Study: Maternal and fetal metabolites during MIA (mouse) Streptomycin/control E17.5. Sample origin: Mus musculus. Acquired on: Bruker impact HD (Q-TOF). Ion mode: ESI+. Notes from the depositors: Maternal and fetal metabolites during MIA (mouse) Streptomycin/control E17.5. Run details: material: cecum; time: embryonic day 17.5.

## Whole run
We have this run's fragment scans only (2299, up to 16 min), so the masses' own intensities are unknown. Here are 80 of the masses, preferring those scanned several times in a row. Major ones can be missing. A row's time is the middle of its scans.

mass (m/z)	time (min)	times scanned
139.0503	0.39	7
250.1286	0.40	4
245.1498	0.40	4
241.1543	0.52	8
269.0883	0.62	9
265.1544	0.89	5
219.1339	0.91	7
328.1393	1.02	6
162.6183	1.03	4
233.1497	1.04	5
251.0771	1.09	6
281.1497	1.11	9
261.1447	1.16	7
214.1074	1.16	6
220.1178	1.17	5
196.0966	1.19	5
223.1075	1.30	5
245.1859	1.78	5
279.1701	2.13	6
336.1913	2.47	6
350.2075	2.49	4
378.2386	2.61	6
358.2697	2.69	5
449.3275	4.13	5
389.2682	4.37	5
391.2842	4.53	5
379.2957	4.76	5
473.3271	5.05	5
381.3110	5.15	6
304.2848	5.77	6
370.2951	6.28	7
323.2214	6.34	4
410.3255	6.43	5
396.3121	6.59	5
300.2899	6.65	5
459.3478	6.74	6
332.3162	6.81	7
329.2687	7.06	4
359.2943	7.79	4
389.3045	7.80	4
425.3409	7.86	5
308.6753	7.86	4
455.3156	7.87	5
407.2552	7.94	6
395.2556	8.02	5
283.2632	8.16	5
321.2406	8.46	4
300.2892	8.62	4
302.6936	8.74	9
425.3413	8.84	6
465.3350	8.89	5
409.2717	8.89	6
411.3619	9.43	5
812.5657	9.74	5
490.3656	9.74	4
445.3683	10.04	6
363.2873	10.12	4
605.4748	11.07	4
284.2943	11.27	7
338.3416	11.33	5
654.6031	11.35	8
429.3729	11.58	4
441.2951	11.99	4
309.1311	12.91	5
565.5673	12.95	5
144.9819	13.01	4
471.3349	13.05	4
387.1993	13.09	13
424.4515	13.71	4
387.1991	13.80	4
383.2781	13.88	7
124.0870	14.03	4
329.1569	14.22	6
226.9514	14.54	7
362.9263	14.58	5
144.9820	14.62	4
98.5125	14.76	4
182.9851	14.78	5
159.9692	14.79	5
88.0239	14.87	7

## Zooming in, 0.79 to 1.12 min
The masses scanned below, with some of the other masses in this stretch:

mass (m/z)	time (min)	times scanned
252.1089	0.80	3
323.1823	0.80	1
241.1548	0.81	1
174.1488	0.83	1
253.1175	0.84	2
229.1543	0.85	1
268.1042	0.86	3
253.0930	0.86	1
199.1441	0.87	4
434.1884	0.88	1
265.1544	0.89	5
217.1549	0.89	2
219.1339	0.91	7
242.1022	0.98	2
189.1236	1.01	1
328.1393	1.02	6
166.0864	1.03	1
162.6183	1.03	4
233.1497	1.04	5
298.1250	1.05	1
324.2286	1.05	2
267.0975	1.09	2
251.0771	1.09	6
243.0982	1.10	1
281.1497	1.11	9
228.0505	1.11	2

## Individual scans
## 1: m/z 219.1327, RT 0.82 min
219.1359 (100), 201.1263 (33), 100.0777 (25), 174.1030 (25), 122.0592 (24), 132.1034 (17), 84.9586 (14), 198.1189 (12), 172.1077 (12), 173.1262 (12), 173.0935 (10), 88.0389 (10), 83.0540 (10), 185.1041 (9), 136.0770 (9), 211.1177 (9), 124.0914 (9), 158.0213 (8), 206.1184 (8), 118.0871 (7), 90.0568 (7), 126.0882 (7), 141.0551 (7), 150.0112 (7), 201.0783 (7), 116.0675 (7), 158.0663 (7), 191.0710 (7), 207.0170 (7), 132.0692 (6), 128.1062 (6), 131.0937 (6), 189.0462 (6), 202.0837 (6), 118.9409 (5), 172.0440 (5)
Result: Tentative composition C9H19N2O4+. A better scan would help confirm this.

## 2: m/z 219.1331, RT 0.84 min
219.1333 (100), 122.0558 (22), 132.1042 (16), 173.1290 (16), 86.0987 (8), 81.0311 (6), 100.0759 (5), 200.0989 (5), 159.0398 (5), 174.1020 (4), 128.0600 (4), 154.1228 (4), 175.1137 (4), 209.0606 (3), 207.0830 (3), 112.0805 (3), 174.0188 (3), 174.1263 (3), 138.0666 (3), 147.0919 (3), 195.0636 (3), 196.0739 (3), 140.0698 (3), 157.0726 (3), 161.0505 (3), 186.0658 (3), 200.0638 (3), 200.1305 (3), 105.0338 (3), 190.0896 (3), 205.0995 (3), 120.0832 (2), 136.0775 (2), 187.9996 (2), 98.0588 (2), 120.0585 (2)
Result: Tentative composition C9H19N2O4+. A better scan would help confirm this.

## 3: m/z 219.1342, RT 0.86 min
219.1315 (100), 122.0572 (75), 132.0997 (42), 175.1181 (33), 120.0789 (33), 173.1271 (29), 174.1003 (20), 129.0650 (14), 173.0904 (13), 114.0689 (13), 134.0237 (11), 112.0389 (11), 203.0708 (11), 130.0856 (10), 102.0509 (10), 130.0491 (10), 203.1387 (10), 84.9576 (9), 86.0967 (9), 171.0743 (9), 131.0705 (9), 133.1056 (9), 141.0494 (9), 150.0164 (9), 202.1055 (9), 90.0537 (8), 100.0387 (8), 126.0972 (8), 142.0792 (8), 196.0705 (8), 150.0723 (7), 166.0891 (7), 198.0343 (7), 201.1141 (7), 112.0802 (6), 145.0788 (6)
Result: Low-mass fragments fit 90.0537 C3H8NO2+, 86.0967 C5H12N+.

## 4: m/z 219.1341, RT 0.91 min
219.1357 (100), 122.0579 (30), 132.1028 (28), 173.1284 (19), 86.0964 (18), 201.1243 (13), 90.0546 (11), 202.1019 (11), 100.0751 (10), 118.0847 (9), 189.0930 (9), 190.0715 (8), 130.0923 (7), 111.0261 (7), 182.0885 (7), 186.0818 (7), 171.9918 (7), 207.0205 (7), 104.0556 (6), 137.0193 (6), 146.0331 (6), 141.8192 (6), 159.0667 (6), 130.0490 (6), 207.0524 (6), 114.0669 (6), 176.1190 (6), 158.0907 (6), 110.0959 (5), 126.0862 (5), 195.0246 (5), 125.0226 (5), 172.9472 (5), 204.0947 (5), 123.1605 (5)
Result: Ion C9H19N2O4+, likely [M+H]+ of C9H18N2O4; structure open.

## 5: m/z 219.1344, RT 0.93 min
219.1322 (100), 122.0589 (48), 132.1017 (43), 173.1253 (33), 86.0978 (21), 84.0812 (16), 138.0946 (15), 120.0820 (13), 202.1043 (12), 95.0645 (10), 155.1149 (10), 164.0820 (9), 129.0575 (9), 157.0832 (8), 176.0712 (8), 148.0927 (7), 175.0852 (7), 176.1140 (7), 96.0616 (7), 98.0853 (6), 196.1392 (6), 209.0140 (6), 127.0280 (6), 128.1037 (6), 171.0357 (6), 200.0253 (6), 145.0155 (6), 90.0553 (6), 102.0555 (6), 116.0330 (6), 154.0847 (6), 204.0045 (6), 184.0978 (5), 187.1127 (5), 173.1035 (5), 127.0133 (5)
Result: Ion C9H19N2O4+, likely [M+H]+ of C9H18N2O4; structure open.

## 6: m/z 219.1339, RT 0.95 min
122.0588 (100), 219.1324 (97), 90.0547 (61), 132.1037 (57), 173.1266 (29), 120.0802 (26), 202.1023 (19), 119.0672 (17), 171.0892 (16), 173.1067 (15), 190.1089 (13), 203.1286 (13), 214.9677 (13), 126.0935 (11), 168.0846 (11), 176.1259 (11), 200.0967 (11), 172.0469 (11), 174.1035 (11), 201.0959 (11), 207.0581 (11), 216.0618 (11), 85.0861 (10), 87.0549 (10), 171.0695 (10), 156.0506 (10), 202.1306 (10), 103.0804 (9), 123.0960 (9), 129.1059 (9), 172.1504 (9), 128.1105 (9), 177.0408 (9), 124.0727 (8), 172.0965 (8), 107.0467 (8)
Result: Ion C9H19N2O4+, likely [M+H]+ of C9H18N2O4; structure open.

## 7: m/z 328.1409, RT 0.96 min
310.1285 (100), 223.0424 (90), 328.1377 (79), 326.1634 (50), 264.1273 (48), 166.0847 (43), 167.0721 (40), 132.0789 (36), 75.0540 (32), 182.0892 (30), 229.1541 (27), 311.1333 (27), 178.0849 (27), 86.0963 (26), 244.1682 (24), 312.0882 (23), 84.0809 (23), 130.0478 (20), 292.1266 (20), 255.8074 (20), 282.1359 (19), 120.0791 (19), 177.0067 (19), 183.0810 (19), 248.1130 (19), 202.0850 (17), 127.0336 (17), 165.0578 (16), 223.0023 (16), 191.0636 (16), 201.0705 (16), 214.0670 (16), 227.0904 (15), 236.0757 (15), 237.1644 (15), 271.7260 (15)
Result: The ion is C15H22NO7+. A better scan would help confirm this.

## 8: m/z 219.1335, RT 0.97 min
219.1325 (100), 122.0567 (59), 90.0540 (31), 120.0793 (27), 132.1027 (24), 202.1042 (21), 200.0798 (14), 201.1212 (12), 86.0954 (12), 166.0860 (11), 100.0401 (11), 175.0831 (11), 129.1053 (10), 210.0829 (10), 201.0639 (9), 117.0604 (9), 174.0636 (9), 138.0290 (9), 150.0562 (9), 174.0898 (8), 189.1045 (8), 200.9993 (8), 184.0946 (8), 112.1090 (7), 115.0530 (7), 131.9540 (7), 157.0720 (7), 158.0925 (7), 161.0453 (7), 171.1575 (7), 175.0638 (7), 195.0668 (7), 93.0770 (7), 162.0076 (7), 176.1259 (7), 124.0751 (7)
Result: Tentative composition C9H19N2O4+.

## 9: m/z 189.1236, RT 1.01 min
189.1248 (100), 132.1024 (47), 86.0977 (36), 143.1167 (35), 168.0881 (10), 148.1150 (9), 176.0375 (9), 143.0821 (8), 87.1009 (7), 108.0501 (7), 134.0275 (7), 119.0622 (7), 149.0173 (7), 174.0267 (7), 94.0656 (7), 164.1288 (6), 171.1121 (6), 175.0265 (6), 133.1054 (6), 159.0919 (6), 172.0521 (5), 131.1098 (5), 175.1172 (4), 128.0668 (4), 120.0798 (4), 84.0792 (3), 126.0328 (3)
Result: Tentatively Gly-Leu, CC(C)CC(NC(=O)CN)C(=O)O or a related isomer (C8H16N2O3, [M+H]+). Class: Carboxylic acids and derivatives.
Fragment ions:
  m/z 86.0977 C5H12N+
  m/z 94.0656 C6H8N+
  m/z 132.1024 C6H14NO2+ (loss of C2H3NO)
  m/z 143.0821 C6H11N2O2+ (loss of C2H6O)
  m/z 143.1167 C7H15N2O+ (loss of CH2O2)
  m/z 171.1121 C8H15N2O2+ (loss of H2O)
  m/z 189.1248 precursor

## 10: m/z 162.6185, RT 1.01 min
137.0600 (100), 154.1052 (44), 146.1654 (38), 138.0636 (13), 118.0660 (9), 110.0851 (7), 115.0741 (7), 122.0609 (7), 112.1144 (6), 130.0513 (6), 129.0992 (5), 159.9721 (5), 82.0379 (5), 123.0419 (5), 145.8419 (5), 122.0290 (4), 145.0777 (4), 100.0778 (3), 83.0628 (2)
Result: No annotation.

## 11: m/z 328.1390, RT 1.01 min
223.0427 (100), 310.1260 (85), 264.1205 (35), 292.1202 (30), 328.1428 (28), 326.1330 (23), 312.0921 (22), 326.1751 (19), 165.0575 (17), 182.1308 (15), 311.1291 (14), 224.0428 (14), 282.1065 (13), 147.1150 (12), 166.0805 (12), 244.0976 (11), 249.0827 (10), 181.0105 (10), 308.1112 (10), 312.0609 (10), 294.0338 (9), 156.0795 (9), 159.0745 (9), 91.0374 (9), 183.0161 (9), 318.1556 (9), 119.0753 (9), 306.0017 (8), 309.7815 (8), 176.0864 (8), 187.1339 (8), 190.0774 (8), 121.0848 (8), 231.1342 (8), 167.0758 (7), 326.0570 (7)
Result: The ion is C15H22NO7+. A better scan would help confirm this.

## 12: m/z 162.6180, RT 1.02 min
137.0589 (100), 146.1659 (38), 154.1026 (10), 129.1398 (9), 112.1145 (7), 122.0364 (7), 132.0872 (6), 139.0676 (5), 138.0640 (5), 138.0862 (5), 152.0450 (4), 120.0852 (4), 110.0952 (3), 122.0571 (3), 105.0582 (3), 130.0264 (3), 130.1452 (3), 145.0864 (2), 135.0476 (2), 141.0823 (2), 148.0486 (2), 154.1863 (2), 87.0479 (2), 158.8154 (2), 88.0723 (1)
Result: Unknown.

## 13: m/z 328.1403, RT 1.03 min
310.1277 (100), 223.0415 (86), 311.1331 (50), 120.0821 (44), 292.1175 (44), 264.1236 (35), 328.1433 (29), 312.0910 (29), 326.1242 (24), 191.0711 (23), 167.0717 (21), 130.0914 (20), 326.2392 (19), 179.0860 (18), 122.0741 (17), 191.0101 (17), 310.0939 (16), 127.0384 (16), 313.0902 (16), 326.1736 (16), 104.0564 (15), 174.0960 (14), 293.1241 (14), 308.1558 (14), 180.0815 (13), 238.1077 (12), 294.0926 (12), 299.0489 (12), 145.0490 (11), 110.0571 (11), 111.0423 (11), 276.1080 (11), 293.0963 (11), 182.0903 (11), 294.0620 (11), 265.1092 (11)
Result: Tentative composition C15H22NO7+.

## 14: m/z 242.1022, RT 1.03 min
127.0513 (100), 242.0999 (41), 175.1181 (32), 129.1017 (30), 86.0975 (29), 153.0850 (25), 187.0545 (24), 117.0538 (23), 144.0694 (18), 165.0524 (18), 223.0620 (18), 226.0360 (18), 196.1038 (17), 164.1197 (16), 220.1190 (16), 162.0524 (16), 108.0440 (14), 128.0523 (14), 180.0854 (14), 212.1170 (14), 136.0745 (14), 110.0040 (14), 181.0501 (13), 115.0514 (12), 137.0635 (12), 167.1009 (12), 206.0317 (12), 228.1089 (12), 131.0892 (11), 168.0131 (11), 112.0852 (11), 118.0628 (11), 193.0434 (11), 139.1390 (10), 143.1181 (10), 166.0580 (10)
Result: Tentative composition C9H17NNaO5+. This ion alone may not settle the call. Much of the strong signal is not assigned to this ion.

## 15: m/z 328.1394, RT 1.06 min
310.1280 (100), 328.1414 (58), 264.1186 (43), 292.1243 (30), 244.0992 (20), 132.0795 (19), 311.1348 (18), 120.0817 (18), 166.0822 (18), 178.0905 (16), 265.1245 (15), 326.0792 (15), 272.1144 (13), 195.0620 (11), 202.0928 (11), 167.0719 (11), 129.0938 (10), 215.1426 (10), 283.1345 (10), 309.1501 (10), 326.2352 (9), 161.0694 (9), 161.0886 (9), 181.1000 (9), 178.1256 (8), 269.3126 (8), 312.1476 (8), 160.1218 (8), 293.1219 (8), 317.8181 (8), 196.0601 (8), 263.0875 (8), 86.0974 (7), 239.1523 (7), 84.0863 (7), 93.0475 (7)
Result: Ion C15H22NO7+, likely [M+H]+ of C15H21NO7; structure open.
Fragment ions:
  m/z 86.0974 C5H12N+
  m/z 120.0817 C8H10N+
  m/z 132.0795 C9H10N+
  m/z 181.1000 C14H13+
  m/z 196.0601 C9H10NO4+
  m/z 272.1144 C12H18NO6+ (loss of C3H4O)
  m/z 310.1280 C15H20NO6+ (loss of H2O)
  m/z 328.1414 precursor

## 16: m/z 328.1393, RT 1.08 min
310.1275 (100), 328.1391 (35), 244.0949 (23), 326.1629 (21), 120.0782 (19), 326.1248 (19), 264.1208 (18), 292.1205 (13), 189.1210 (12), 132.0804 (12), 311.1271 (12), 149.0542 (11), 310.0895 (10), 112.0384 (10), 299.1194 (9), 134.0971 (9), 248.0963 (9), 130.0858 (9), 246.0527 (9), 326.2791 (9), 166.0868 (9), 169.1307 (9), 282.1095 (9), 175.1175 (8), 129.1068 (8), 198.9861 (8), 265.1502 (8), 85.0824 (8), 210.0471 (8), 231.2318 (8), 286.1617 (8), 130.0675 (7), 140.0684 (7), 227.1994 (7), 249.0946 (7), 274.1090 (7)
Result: The ion is C15H22NO7+.
Fragment ions:
  m/z 112.0384 C5H6NO2+
  m/z 130.0858 C6H12NO2+
  m/z 132.0804 C9H10N+
  m/z 134.0971 C9H12N+
  m/z 166.0868 C9H12NO2+
  m/z 274.1090 C15H16NO4+ (loss of 3 H2O)
  m/z 292.1205 C15H18NO5+ (loss of 2 H2O)
  m/z 310.1275 C15H20NO6+ (loss of H2O)
  m/z 328.1391 precursor

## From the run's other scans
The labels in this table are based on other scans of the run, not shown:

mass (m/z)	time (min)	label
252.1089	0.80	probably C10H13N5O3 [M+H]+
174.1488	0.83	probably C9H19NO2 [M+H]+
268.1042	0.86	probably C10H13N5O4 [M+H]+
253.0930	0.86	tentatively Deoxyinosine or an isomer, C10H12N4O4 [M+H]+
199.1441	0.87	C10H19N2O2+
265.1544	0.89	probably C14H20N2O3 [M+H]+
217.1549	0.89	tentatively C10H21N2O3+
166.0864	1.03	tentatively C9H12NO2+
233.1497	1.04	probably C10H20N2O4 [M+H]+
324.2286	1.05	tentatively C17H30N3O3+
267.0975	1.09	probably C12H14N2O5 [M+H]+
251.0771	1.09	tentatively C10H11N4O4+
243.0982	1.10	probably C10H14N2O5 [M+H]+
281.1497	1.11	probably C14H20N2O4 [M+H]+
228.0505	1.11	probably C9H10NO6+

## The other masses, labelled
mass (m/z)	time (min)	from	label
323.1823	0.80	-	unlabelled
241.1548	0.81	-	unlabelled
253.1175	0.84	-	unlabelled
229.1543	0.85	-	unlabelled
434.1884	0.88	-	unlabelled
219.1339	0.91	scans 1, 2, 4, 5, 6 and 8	probably C9H18N2O4 [M+H]+
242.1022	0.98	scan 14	tentatively C9H17NNaO5+ (the spectrum may be mixed)
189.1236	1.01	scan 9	tentatively Gly-Leu or an isomer, C8H16N2O3 [M+H]+
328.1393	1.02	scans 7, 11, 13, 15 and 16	probably C15H21NO7 [M+H]+
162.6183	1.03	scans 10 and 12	unlabelled
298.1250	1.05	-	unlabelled